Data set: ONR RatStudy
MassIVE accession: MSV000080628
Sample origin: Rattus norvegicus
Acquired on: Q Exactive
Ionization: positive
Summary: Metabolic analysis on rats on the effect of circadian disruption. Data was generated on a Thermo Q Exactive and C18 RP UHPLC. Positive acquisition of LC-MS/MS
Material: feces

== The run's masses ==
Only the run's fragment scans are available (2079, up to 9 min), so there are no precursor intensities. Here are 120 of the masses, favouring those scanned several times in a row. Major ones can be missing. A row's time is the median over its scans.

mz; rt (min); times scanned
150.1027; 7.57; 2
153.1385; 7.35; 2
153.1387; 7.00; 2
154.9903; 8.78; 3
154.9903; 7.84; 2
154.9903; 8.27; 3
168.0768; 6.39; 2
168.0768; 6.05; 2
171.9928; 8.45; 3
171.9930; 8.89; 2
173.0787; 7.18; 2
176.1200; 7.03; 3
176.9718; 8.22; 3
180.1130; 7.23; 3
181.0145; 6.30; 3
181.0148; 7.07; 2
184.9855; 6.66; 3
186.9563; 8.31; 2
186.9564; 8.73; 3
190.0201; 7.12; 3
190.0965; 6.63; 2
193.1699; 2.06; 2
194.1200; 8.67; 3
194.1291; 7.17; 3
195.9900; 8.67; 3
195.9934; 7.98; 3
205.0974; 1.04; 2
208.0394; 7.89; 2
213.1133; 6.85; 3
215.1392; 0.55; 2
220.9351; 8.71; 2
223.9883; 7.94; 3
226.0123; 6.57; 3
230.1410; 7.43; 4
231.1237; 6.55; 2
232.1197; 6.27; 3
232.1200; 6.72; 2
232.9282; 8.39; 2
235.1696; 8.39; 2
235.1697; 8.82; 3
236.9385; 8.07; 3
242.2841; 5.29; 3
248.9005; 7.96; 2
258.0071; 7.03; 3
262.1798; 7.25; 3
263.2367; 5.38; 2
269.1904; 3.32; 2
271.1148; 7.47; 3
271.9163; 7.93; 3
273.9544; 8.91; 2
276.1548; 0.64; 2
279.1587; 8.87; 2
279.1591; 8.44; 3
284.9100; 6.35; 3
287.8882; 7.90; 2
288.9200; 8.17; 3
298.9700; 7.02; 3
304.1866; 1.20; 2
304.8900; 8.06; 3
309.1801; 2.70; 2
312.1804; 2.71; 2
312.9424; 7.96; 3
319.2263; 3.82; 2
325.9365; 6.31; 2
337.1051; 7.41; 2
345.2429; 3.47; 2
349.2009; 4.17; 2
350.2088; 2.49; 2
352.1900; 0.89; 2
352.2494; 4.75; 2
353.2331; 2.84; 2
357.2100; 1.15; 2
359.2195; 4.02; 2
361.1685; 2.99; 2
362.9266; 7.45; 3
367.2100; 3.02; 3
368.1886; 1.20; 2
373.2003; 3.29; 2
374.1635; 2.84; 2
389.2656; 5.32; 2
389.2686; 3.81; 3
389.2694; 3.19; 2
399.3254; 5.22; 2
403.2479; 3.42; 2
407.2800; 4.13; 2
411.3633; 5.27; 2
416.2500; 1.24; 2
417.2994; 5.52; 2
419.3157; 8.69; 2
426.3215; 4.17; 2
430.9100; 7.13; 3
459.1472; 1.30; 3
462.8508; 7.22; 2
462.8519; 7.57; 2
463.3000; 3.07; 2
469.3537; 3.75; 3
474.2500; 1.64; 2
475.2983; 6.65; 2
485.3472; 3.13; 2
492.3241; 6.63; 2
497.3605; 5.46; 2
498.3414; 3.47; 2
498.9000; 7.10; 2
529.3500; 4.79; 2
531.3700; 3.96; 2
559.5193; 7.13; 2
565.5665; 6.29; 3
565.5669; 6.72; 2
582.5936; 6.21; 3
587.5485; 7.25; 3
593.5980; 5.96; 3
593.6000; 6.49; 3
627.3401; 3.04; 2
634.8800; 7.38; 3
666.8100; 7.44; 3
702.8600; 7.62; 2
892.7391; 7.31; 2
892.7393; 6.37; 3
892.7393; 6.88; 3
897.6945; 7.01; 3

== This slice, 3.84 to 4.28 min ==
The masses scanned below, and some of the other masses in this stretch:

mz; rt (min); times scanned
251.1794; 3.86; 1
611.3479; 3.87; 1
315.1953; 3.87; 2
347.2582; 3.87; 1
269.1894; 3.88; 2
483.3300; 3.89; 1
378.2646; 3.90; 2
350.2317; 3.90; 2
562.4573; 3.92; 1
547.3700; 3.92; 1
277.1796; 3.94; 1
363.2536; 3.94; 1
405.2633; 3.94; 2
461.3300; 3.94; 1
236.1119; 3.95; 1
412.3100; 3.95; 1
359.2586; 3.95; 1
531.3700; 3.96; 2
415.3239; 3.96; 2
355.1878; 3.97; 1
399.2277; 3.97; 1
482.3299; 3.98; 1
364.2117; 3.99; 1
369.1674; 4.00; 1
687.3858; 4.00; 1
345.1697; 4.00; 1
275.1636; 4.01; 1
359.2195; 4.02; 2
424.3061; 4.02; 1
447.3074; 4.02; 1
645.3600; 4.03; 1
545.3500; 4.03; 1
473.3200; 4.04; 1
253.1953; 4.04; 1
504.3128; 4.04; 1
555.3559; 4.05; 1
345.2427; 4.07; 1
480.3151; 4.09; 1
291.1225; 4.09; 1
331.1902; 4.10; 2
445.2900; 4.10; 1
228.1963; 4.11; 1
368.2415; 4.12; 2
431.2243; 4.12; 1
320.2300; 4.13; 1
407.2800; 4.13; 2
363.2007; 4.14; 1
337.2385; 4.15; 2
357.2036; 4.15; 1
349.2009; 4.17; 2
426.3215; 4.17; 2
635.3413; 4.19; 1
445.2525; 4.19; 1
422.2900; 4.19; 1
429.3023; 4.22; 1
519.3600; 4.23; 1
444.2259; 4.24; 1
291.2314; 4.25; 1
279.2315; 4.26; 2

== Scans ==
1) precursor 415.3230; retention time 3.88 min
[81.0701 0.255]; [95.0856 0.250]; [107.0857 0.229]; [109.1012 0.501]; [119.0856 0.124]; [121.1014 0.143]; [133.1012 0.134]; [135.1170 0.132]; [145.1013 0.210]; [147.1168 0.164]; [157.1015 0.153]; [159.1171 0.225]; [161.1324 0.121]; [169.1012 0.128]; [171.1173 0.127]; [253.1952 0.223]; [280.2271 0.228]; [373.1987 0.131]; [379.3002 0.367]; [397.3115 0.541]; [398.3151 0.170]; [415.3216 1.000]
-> Level 3: related to the [M+H-H2O]+ ion of cholestan-6-oxo-3,5-diol (LMST01010126), CC(C)CCCC(C)C1CCC2C3CC(=O)C4(O)CC(O)CCC4(C)C3CCC12C, with +O -H2 (+13.9793 Da). 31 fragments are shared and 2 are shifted. Ion formula C27H43O3+. Treat the relationship as a lead only.
Peak assignments: 415.3216 = C27H43O3+ (precursor); 397.3115 = C27H41O2+; 379.3002 = C27H39O+; 253.1952 = C19H25+; 171.1173 = C13H15+; 161.1324 = C12H17+; 159.1171 = C12H15+; 157.1015 = C12H13+; 147.1168 = C11H15+; 145.1013 = C11H13+; 135.1170 = C10H15+; 133.1012 = C10H13+; 121.1014 = C9H13+; 119.0856 = C9H11+; 109.1012 = C8H13+; 107.0857 = C8H11+; 95.0856 = C7H11+; 81.0701 = C6H9+

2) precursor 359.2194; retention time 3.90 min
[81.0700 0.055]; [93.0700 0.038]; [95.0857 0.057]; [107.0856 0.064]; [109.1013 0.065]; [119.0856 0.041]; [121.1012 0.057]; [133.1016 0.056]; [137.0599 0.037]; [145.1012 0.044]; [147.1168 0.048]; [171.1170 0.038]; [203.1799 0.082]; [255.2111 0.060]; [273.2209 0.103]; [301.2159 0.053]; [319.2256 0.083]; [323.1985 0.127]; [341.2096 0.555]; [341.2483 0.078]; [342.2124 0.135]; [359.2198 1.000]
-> Ion C20H32NaO4+, likely [M+Na]+ of C20H32O4; structure open. Estimated probability 1.00.
Peak assignments: 359.2198 = C20H32NaO4+ (precursor); 341.2096 = C20H30NaO3+; 273.2209 = C19H29O+; 255.2111 = C19H27+; 203.1799 = C15H23+; 171.1170 = C13H15+; 147.1168 = C11H15+; 145.1012 = C11H13+; 137.0599 = C8H9O2+; 133.1016 = C10H13+; 121.1012 = C9H13+; 119.0856 = C9H11+; 109.1013 = C8H13+; 107.0856 = C8H11+; 95.0857 = C7H11+; 93.0700 = C7H9+; 81.0700 = C6H9+
Candidates for C20H32O4 [M+Na]+, with the chance of each: Prostaglandin A1, CCCCCC(O)C=CC1C=CC(=O)C1CCCCCCC(=O)O, p=15%; CC(C)=CCCC(=CCCC(C)=CCCC(=CCO)CO)C(=O)O, p=5%; CC1CCC2(C)C(CO)=CCCC2C1(C)CCC(=CC(=O)O)CO, p=3%; not listed, p=77%

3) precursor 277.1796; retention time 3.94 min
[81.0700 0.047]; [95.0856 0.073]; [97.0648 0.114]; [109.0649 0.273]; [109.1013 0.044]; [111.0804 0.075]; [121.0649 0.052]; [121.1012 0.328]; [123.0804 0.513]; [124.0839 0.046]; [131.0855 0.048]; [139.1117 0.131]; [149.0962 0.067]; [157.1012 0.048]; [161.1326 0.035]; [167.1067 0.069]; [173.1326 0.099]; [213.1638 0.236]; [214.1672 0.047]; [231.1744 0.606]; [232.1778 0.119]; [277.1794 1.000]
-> Ion formula C17H25O3+; adduct and structure open. Estimated probability 1.00.
Peak assignments: 277.1794 = C17H25O3+ (precursor); 231.1744 = C16H23O+; 213.1638 = C16H21+; 173.1326 = C13H17+; 167.1067 = C10H15O2+; 161.1326 = C12H17+; 157.1012 = C12H13+; 149.0962 = C10H13O+; 139.1117 = C9H15O+; 131.0855 = C10H11+; 123.0804 = C8H11O+; 121.1012 = C9H13+; 121.0649 = C8H9O+; 111.0804 = C7H11O+; 109.1013 = C8H13+; 109.0649 = C7H9O+; 97.0648 = C6H9O+; 95.0856 = C7H11+; 81.0700 = C6H9+

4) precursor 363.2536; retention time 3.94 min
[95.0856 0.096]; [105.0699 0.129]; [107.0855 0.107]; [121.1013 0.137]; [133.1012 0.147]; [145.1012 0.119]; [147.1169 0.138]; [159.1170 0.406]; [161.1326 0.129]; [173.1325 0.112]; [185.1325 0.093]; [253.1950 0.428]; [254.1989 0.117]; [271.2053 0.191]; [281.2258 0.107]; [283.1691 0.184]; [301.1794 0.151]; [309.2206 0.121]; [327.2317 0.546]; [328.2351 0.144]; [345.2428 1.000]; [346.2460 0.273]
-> Ion C22H35O4+, likely [M+H]+ of C22H34O4; structure open. Estimated probability 0.82.
Peak assignments: 345.2428 = C22H33O3+; 327.2317 = C22H31O2+; 309.2206 = C22H29O+; 301.1794 = C19H25O3+; 283.1691 = C19H23O2+; 281.2258 = C21H29+; 271.2053 = C19H27O+; 253.1950 = C19H25+; 185.1325 = C14H17+; 173.1325 = C13H17+; 161.1326 = C12H17+; 159.1170 = C12H15+; 147.1169 = C11H15+; 145.1012 = C11H13+; 133.1012 = C10H13+; 121.1013 = C9H13+; 107.0855 = C8H11+; 105.0699 = C8H9+; 95.0856 = C7H11+
Candidates, with the chance of each: Dinorhyocholic acid, CC(C(=O)O)C1CCC2C3C(O)C(O)C4CC(O)CCC4(C)C3CCC12C as [M+H-H2O]+, p=12%; CC1C(=O)OC2CC3C4CCC5CC(O)C(O)CC5(C)C4CCC3(C)C21 as [M+H]+, p=9%; CC(C(=O)O)C1CCC2C3CCC4CC(O)CCC4(C)C3C(=O)CC12C as [M+H]+, p=8%; Dinoravicholic acid, CC(C(=O)O)C1C(O)CC2C3C(O)CC4CC(O)CCC4(C)C3CCC21C as [M+H-H2O]+, p=7%; not listed, p=64%

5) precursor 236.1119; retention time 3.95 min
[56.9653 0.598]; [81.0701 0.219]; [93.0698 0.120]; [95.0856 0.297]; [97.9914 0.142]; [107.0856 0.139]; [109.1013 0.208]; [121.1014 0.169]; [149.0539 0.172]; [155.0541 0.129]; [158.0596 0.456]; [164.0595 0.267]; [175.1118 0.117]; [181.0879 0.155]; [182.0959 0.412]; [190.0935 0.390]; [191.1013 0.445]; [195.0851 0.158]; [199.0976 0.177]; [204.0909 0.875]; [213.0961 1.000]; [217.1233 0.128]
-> Low-mass fragments fit 121.1014 C9H13+, 109.1013 C8H13+, 107.0856 C8H11+, 95.0856 C7H11+, 93.0698 C7H9+, 81.0701 C6H9+.

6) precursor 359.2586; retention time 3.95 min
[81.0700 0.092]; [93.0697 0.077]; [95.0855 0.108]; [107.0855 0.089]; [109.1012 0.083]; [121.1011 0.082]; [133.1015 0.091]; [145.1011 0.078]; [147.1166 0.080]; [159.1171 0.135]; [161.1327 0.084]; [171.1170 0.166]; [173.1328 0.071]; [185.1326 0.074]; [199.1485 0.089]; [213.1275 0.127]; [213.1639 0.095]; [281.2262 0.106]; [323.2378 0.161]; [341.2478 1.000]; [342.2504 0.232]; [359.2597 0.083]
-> Ion formula C23H35O3+; adduct and structure open. Estimated probability 1.00.
Peak assignments: 359.2597 = C23H35O3+ (precursor); 341.2478 = C23H33O2+; 323.2378 = C23H31O+; 281.2262 = C21H29+; 213.1639 = C16H21+; 213.1275 = C15H17O+; 199.1485 = C15H19+; 185.1326 = C14H17+; 173.1328 = C13H17+; 171.1170 = C13H15+; 161.1327 = C12H17+; 159.1171 = C12H15+; 147.1166 = C11H15+; 145.1011 = C11H13+; 133.1015 = C10H13+; 121.1011 = C9H13+; 109.1012 = C8H13+; 107.0855 = C8H11+; 95.0855 = C7H11+; 93.0697 = C7H9+; 81.0700 = C6H9+

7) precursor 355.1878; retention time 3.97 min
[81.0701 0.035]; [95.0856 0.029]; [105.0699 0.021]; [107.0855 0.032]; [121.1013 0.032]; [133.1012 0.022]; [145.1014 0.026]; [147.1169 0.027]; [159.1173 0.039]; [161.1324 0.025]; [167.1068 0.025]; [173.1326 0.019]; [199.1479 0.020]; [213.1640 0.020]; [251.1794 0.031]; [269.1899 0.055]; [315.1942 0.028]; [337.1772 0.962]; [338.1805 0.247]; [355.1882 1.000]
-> Ion formula C20H28NaO4+; adduct and structure open. Estimated probability 0.99.
Peak assignments: 355.1882 = C20H28NaO4+ (precursor); 337.1772 = C20H26NaO3+; 269.1899 = C19H25O+; 159.1173 = C12H15+

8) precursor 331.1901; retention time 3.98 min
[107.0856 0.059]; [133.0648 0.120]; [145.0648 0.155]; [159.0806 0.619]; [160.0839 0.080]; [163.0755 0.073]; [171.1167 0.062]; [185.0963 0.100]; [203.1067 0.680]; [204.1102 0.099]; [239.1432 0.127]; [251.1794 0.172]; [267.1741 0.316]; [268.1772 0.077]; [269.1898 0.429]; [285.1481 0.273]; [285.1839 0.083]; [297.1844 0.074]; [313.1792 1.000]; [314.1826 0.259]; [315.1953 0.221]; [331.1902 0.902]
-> Ion formula C20H27O4+; adduct and structure open. Estimated probability 1.00.
Peak assignments: 331.1902 = C20H27O4+ (precursor); 313.1792 = C20H25O3+; 285.1839 = C19H25O2+; 285.1481 = C18H21O3+; 269.1898 = C19H25O+; 267.1741 = C19H23O+; 251.1794 = C19H23+; 239.1432 = C17H19O+; 203.1067 = C13H15O2+; 185.0963 = C13H13O+; 171.1167 = C13H15+; 163.0755 = C10H11O2+; 159.0806 = C11H11O+; 145.0648 = C10H9O+; 133.0648 = C9H9O+; 107.0856 = C8H11+

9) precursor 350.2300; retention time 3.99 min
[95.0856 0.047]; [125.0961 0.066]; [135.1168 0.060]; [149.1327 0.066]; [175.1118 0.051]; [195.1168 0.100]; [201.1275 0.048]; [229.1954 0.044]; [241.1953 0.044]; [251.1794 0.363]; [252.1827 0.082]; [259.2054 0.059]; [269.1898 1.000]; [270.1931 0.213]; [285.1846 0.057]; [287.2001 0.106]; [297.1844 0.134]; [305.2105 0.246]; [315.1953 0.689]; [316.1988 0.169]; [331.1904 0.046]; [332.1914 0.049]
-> [M+NH4]+ of C20H28O4; a weak lead is CC(C)(O)c1ccc2c(c1)C(O)CC1C(C)(C(=O)O)CCCC21C or something close to it. Estimated probability 0.64.
Peak assignments: 315.1953 = C20H27O3+; 305.2105 = C19H29O3+; 297.1844 = C20H25O2+; 287.2001 = C19H27O2+; 285.1846 = C19H25O2+; 269.1898 = C19H25O+; 259.2054 = C18H27O+; 251.1794 = C19H23+; 241.1953 = C18H25+; 229.1954 = C17H25+; 201.1275 = C14H17O+; 175.1118 = C12H15O+; 149.1327 = C11H17+; 135.1168 = C10H15+; 125.0961 = C8H13O+; 95.0856 = C7H11+
Candidates for C20H28O4 [M+NH4]+, with the chance of each: CC(C)(O)c1ccc2c(c1)C(O)CC1C(C)(C(=O)O)CCCC21C, p=28%; CC(CO)c1ccc2c(c1)C(O)CC1C(C)(C(=O)O)CCCC21C, p=12%; 1beta,7beta-Dihydroxydehydroabietic acid, CC(C)c1ccc2c(c1)C(O)CC1C(C)(C(=O)O)CCC(O)C21C, p=5%; CC(C)(O)c1ccc2c(c1)CCC1C(C)(C(=O)O)CCC(O)C21C, p=3%; CC(O)(CO)c1ccc2c(c1)CCC1C(C)(C(=O)O)CCCC21C, p=3%; not listed, p=49%

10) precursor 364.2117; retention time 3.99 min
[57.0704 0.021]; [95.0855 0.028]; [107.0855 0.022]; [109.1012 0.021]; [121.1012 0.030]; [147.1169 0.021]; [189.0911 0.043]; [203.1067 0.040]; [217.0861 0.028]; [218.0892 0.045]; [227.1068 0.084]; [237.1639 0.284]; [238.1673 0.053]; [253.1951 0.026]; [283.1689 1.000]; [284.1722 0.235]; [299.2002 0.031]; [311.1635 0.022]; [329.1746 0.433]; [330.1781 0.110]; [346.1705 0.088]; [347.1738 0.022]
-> Ion C20H30NO5+, likely [M+NH4]+ of C20H26O5; structure open. Estimated probability 0.98.
Peak assignments: 329.1746 = C20H25O4+; 283.1689 = C19H23O2+; 237.1639 = C18H21+; 203.1067 = C13H15O2+; 189.0911 = C12H13O2+
Candidates for C20H26O5 [M+NH4]+, with the chance of each: CC(C(=O)O)c1ccc2c(c1)C(O)CC1C(C)(C(=O)O)CCCC21C (in silico), p=8%; CC(CO)c1ccc2c(c1)C(=O)CC1C(C)(C(=O)O)CCC(O)C21C, p=5%; not listed, p=87%

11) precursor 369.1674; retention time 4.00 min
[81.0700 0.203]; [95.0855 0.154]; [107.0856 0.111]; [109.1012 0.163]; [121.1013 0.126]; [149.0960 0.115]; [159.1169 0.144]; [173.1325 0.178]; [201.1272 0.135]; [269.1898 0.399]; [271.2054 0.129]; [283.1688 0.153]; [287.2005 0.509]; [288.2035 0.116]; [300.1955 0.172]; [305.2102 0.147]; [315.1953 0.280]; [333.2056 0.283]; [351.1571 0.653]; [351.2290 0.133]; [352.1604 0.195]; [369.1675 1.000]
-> Comes out with scan 10, and together they fit one molecule, C20H26O5, as [M+NH4]+ there and [M+Na]+ here. The ion is then C20H26NaO5+.
Peak assignments: 369.1675 = C20H26NaO5+ (precursor); 351.1571 = C20H24NaO4+; 201.1272 = C14H17O+; 173.1325 = C13H17+; 159.1169 = C12H15+; 149.0960 = C10H13O+; 121.1013 = C9H13+; 109.1012 = C8H13+; 107.0856 = C8H11+; 95.0855 = C7H11+; 81.0700 = C6H9+

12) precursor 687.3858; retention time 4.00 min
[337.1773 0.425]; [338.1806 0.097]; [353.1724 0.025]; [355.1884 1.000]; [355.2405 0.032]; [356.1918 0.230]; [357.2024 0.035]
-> Ion formula C40H56NaO8+; adduct and structure open. Estimated probability 0.96.
Peak assignments: 337.1773 = C20H26NaO3+

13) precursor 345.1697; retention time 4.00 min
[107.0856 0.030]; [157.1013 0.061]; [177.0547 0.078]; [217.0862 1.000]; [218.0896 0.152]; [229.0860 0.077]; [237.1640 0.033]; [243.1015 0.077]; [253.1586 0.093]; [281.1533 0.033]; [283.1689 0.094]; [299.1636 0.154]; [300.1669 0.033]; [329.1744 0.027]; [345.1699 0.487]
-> Ion C20H25O5+, likely [M+H]+ of C20H24O5; structure open. Estimated probability 0.99.
Peak assignments: 345.1699 = C20H25O5+ (precursor); 299.1636 = C19H23O3+; 283.1689 = C19H23O2+; 253.1586 = C18H21O+; 243.1015 = C15H15O3+; 229.0860 = C14H13O3+; 217.0862 = C13H13O3+; 177.0547 = C10H9O3+; 157.1013 = C12H13+
Candidates for C20H24O5 [M+H]+, with the chance of each: CC(C(=O)O)c1ccc2c(c1)C(=O)CC1C(C)(C(=O)O)CCCC21C (in silico), p=19%; CC1(C(=O)O)CCCC2(C)C3=C(CCC12)C(=O)C1=C(CC3)C(=O)OC1, p=5%; not listed, p=76%

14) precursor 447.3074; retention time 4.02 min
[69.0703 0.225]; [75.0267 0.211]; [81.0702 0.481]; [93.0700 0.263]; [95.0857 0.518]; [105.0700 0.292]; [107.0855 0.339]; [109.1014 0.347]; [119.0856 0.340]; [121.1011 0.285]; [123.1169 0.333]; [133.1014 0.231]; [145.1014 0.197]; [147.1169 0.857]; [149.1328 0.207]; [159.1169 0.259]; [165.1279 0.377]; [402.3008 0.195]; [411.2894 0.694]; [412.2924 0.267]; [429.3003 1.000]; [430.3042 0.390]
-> Ion formula C27H43O5+; adduct and structure open. Estimated probability 0.93.
Peak assignments: 429.3003 = C27H41O4+; 411.2894 = C27H39O3+; 165.1279 = C11H17O+; 159.1169 = C12H15+; 149.1328 = C11H17+; 147.1169 = C11H15+; 145.1014 = C11H13+; 133.1014 = C10H13+; 123.1169 = C9H15+; 121.1011 = C9H13+; 119.0856 = C9H11+; 109.1014 = C8H13+; 107.0855 = C8H11+; 105.0700 = C8H9+; 95.0857 = C7H11+; 93.0700 = C7H9+; 81.0702 = C6H9+; 69.0703 = C5H9+

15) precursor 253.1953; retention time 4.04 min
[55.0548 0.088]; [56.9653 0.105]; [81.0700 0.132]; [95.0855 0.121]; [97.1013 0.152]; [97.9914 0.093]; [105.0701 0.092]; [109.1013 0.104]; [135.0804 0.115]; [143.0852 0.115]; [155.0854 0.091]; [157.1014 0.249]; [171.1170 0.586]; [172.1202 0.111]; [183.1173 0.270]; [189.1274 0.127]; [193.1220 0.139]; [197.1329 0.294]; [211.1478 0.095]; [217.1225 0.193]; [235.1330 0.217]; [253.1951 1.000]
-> Ion formula probably C19H25+. Estimated probability 0.55.
Peak assignments: 253.1951 = C19H25+ (precursor); 211.1478 = C16H19+; 197.1329 = C15H17+; 183.1173 = C14H15+; 171.1170 = C13H15+; 157.1014 = C12H13+; 155.0854 = C12H11+; 143.0852 = C11H11+; 109.1013 = C8H13+; 105.0701 = C8H9+; 97.1013 = C7H13+; 95.0855 = C7H11+; 81.0700 = C6H9+; 55.0548 = C4H7+

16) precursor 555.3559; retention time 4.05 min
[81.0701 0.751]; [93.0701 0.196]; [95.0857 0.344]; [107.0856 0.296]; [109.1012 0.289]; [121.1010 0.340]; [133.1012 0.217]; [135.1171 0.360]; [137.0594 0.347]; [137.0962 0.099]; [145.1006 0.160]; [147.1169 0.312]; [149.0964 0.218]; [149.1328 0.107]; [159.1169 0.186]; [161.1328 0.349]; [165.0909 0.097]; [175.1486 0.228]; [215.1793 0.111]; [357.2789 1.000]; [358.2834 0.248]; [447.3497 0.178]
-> Ion C30H51O9+, likely [M+H]+ of C30H50O9; structure open. Estimated probability 0.92.
Peak assignments: 447.3497 = C28H47O4+; 357.2789 = C24H37O2+; 215.1793 = C16H23+; 175.1486 = C13H19+; 165.0909 = C10H13O2+; 161.1328 = C12H17+; 159.1169 = C12H15+; 149.1328 = C11H17+; 149.0964 = C10H13O+; 147.1169 = C11H15+; 145.1006 = C11H13+; 137.0962 = C9H13O+; 137.0594 = C8H9O2+; 135.1171 = C10H15+; 133.1012 = C10H13+; 121.1010 = C9H13+; 109.1012 = C8H13+; 107.0856 = C8H11+; 95.0857 = C7H11+; 93.0701 = C7H9+; 81.0701 = C6H9+
Candidates for C30H50O9 [M+H]+, with the chance of each: CC(CCC(=O)O)C1CCC2C3CC(OC4OC(CO)C(O)C(O)C4O)C4CC(O)CCC4(C)C3CCC12C, p=10%; CC(CCC(=O)O)C1CCC2C3CCC4CC(OC5OC(CO)C(O)C(O)C5O)CCC4(C)C3CC(O)C12C, p=5%; not listed, p=85%

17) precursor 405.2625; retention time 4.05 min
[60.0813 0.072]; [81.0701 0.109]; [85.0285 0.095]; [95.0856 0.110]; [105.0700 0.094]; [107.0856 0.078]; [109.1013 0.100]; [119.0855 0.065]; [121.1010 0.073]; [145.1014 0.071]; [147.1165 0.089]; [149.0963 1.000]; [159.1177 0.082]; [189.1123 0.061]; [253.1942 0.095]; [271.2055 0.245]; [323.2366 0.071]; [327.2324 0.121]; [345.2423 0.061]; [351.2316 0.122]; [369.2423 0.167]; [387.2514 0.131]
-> Ion formula probably C24H37O5+. Estimated probability 0.69.
Peak assignments: 387.2514 = C24H35O4+; 369.2423 = C24H33O3+; 351.2316 = C24H31O2+; 345.2423 = C22H33O3+; 327.2324 = C22H31O2+; 323.2366 = C23H31O+; 271.2055 = C19H27O+; 253.1942 = C19H25+; 189.1123 = C9H17O4+; 159.1177 = C12H15+; 149.0963 = C10H13O+; 147.1165 = C11H15+; 145.1014 = C11H13+; 121.1010 = C9H13+; 119.0855 = C9H11+; 109.1013 = C8H13+; 107.0856 = C8H11+; 105.0700 = C8H9+; 95.0856 = C7H11+; 85.0285 = C4H5O2+; 81.0701 = C6H9+

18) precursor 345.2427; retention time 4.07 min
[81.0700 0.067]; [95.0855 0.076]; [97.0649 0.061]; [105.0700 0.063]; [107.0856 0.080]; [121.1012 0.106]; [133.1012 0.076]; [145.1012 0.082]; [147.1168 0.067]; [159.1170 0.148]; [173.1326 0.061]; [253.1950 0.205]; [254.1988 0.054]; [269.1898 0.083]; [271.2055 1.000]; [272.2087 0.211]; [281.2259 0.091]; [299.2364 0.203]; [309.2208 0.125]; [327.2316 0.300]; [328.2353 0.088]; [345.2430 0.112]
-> Ion formula C22H33O3+; adduct and structure open. Estimated probability 1.00.
Peak assignments: 345.2430 = C22H33O3+ (precursor); 327.2316 = C22H31O2+; 309.2208 = C22H29O+; 299.2364 = C21H31O+; 281.2259 = C21H29+; 271.2055 = C19H27O+; 269.1898 = C19H25O+; 253.1950 = C19H25+; 173.1326 = C13H17+; 159.1170 = C12H15+; 147.1168 = C11H15+; 145.1012 = C11H13+; 133.1012 = C10H13+; 121.1012 = C9H13+; 107.0856 = C8H11+; 105.0700 = C8H9+; 97.0649 = C6H9O+; 95.0855 = C7H11+; 81.0700 = C6H9+

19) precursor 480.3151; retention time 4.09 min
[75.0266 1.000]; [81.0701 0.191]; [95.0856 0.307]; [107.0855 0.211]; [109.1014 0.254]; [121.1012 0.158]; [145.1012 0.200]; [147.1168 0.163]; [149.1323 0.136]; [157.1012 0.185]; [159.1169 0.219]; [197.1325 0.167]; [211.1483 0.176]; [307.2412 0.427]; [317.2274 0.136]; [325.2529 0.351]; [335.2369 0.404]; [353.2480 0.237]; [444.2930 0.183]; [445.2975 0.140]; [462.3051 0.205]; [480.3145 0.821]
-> Ion C27H46NO4S+, likely [M+H]+ of C27H45NO4S; structure open. Estimated probability 0.95.
Peak assignments: 480.3145 = C27H46NO4S+ (precursor); 462.3051 = C27H44NO3S+; 444.2930 = C27H42NO2S+; 353.2480 = C24H33O2+; 335.2369 = C24H31O+; 325.2529 = C23H33O+; 317.2274 = C24H29+; 211.1483 = C16H19+; 197.1325 = C15H17+; 159.1169 = C12H15+; 157.1012 = C12H13+; 149.1323 = C11H17+; 147.1168 = C11H15+; 145.1012 = C11H13+; 121.1012 = C9H13+; 109.1014 = C8H13+; 107.0855 = C8H11+; 95.0856 = C7H11+; 81.0701 = C6H9+; 75.0266 = C3H7S+
Candidates for C27H45NO4S [M+H]+, with the chance of each: CSCCNC(=O)C=CC(C)C1CCC2C3C(O)C(O)C4CC(O)CCC4(C)C3CCC12C (in silico), p=11%; CSCCNC(=O)CC=C(C)C1CCC2C3C(O)CC4CC(O)CCC4(C)C3CC(O)C12C (in silico), p=4%; not listed, p=85%

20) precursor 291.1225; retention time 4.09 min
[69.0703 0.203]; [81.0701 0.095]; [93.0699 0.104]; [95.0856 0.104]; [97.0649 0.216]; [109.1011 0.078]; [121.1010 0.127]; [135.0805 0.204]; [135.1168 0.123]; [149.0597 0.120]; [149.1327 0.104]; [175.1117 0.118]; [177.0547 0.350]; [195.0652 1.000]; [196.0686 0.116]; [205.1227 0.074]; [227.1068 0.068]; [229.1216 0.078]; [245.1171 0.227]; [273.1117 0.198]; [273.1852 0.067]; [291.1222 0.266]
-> Ion C16H19O5+, likely [M+H]+ of C16H18O5; structure open. Estimated probability 0.78.
Peak assignments: 291.1222 = C16H19O5+ (precursor); 273.1117 = C16H17O4+; 245.1171 = C15H17O3+; 229.1216 = C15H17O2+; 227.1068 = C15H15O2+; 205.1227 = C13H17O2+; 195.0652 = C10H11O4+; 177.0547 = C10H9O3+; 175.1117 = C12H15O+; 149.0597 = C9H9O2+; 135.1168 = C10H15+; 135.0805 = C9H11O+; 121.1010 = C9H13+; 109.1011 = C8H13+; 97.0649 = C6H9O+; 95.0856 = C7H11+; 93.0699 = C7H9+; 81.0701 = C6H9+; 69.0703 = C5H9+

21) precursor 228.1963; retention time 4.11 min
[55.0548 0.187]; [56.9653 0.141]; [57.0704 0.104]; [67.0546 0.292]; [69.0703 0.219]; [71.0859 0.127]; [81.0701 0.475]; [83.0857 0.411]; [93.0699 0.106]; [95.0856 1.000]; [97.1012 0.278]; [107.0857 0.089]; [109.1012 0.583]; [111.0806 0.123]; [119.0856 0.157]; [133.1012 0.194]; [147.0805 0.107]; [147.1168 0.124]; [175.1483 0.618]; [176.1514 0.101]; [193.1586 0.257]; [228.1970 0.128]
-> Ion formula C13H26NO2+; adduct and structure open. Estimated probability 1.00.
Peak assignments: 228.1970 = C13H26NO2+ (precursor); 193.1586 = C13H21O+; 175.1483 = C13H19+; 147.1168 = C11H15+; 133.1012 = C10H13+; 119.0856 = C9H11+; 111.0806 = C7H11O+; 109.1012 = C8H13+; 107.0857 = C8H11+; 97.1012 = C7H13+; 95.0856 = C7H11+; 93.0699 = C7H9+; 83.0857 = C6H11+; 81.0701 = C6H9+; 71.0859 = C5H11+; 69.0703 = C5H9+; 67.0546 = C5H7+; 57.0704 = C4H9+; 55.0548 = C4H7+

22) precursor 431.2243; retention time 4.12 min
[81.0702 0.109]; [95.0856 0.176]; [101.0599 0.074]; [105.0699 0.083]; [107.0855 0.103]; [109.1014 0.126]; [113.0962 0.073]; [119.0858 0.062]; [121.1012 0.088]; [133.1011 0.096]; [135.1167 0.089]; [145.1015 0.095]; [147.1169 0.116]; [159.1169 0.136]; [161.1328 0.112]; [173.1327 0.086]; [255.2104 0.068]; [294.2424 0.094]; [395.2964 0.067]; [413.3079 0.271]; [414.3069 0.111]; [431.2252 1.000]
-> Low-mass fragments fit 173.1327 C13H17+, 161.1328 C12H17+, 159.1169 C12H15+, 147.1169 C11H15+, 145.1015 C11H13+, 135.1167 C10H15+, 133.1011 C10H13+, 121.1012 C9H13+, 119.0858 C9H11+, 109.1014 C8H13+, 107.0855 C8H11+, 105.0699 C8H9+, 95.0856 C7H11+, 81.0702 C6H9+.

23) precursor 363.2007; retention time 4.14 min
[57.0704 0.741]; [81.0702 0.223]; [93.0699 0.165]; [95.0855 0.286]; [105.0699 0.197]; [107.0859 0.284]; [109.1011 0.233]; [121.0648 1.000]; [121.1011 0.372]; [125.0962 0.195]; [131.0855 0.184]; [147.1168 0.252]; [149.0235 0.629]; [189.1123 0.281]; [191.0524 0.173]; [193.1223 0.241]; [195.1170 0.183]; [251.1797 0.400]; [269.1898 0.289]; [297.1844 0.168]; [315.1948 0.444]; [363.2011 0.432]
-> Formula candidates: C21H31O3S+ 0.11. Low-mass fragments fit 147.1168 C11H15+, 131.0855 C10H11+, 121.1011 C9H13+, 109.1011 C8H13+, 107.0859 C8H11+, 105.0699 C8H9+, 95.0855 C7H11+, 93.0699 C7H9+, 81.0702 C6H9+, 57.0704 C4H9+.

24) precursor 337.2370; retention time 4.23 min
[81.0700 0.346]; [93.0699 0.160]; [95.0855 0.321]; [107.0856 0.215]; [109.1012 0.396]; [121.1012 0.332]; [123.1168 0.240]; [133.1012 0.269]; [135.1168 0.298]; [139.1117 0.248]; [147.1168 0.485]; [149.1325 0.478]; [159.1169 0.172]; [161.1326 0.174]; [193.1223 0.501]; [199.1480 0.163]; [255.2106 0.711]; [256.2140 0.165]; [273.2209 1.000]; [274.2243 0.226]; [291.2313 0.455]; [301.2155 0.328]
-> Ion C20H33O4+, likely [M+H]+ of C20H32O4; structure open. Estimated probability 0.87.
Peak assignments: 301.2155 = C20H29O2+; 291.2313 = C19H31O2+; 273.2209 = C19H29O+; 255.2106 = C19H27+; 193.1223 = C12H17O2+; 161.1326 = C12H17+; 159.1169 = C12H15+; 149.1325 = C11H17+; 147.1168 = C11H15+; 139.1117 = C9H15O+; 135.1168 = C10H15+; 133.1012 = C10H13+; 123.1168 = C9H15+; 121.1012 = C9H13+; 109.1012 = C8H13+; 107.0856 = C8H11+; 95.0855 = C7H11+; 93.0699 = C7H9+; 81.0700 = C6H9+

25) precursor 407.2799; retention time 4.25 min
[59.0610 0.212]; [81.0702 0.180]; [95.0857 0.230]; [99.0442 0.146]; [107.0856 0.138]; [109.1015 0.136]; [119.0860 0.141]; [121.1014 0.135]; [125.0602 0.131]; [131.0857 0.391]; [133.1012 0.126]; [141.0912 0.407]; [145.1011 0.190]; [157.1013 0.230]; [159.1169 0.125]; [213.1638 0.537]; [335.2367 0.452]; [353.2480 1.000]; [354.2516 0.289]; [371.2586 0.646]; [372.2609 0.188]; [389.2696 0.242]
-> Tentative: 3-alpha-7-beta-12-keto (C24H38O5, [M+H]+), CC(CCC(=O)O)C1CCC2C3C(O)CC4CC(O)CCC4(C)C3CC(=O)C12C, or a close isomer. Ambiguous: CC(CCC(=O)O)C1CCC2C3C(=O)C(O)C4CC(O)CCC4(C)C3CCC12C fits too.
Peak assignments: 389.2696 = C24H37O4+; 371.2586 = C24H35O3+; 353.2480 = C24H33O2+; 335.2367 = C24H31O+; 213.1638 = C16H21+; 159.1169 = C12H15+; 157.1013 = C12H13+; 145.1011 = C11H13+; 133.1012 = C10H13+; 131.0857 = C10H11+; 121.1014 = C9H13+; 119.0860 = C9H11+; 109.1015 = C8H13+; 107.0856 = C8H11+; 95.0857 = C7H11+; 81.0702 = C6H9+

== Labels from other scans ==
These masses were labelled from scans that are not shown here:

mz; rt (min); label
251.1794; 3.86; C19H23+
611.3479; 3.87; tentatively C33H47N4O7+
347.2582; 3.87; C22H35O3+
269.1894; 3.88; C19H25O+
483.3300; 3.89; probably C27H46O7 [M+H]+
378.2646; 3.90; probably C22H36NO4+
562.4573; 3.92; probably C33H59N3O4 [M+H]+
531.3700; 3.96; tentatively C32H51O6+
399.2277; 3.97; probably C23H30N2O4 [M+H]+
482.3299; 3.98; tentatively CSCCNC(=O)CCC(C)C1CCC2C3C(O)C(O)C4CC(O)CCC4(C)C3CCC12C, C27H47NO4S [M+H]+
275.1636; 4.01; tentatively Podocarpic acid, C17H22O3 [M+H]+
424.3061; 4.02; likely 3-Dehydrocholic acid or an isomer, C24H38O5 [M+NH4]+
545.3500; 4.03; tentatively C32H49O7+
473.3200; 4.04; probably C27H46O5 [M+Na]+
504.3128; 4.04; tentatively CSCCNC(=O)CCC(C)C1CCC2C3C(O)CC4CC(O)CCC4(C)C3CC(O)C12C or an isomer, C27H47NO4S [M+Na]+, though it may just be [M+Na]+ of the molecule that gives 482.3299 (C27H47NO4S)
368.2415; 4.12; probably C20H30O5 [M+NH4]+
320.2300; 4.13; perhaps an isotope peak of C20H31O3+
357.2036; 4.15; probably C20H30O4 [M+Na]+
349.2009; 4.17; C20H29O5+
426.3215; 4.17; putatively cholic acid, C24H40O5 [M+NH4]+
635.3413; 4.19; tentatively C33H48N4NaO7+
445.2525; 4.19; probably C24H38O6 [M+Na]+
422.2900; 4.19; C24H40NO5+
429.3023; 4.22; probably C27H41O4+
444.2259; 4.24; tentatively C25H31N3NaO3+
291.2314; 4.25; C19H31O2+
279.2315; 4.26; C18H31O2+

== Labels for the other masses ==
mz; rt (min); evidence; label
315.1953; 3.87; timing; probably [M+H-H2O]+ of the molecule that gives 350.2317 (C20H28O4)
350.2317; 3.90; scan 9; tentatively CC(C)(O)c1ccc2c(c1)C(O)CC1C(C)(C(=O)O)CCCC21C or an isomer, C20H28O4 [M+NH4]+
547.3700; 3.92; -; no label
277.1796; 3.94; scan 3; C17H25O3+
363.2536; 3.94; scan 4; probably C22H34O4 [M+H]+
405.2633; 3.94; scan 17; tentatively C24H37O5+
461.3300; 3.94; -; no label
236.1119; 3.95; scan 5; no label
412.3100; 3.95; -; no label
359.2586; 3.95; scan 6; C23H35O3+
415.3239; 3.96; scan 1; C27H43O3+
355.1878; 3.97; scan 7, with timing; probably [M+Na]+ of the molecule that gives 350.2317 (C20H28O4)
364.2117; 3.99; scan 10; probably C20H26O5 [M+NH4]+
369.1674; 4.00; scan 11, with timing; probably [M+Na]+ of the molecule that gives 364.2117 (C20H26O5)
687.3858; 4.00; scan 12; C40H56NaO8+
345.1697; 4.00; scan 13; probably C20H24O5 [M+H]+
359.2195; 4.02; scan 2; probably C20H32O4 [M+Na]+
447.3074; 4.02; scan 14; C27H43O5+
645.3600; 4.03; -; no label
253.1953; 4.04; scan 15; tentatively C19H25+
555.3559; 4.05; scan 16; probably C30H50O9 [M+H]+
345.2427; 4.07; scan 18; C22H33O3+
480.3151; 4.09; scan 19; probably C27H45NO4S [M+H]+
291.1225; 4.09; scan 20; probably C16H18O5 [M+H]+
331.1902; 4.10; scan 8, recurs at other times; C20H27O4+ (perhaps background, or a peak's tail)
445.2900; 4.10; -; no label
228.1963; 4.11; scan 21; C13H26NO2+
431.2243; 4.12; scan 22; no label
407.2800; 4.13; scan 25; tentatively 3-alpha-7-beta-12-keto or an isomer, C24H38O5 [M+H]+
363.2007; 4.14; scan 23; no label
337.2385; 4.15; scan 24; probably C20H32O4 [M+H]+
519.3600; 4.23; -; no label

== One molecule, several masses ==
- At 3.90 min, 3 masses probably come from one molecule, tentatively CC(C)(O)c1ccc2c(c1)C(O)CC1C(C)(C(=O)O)CCCC21C or an isomer (C20H28O4): 350.2317 [M+NH4]+, 355.1878 [M+Na]+ and 315.1953 [M+H-H2O]+.
- At 3.99 min, 2 masses probably come from one molecule, C20H26O5: 364.2117 [M+NH4]+ and 369.1674 [M+Na]+.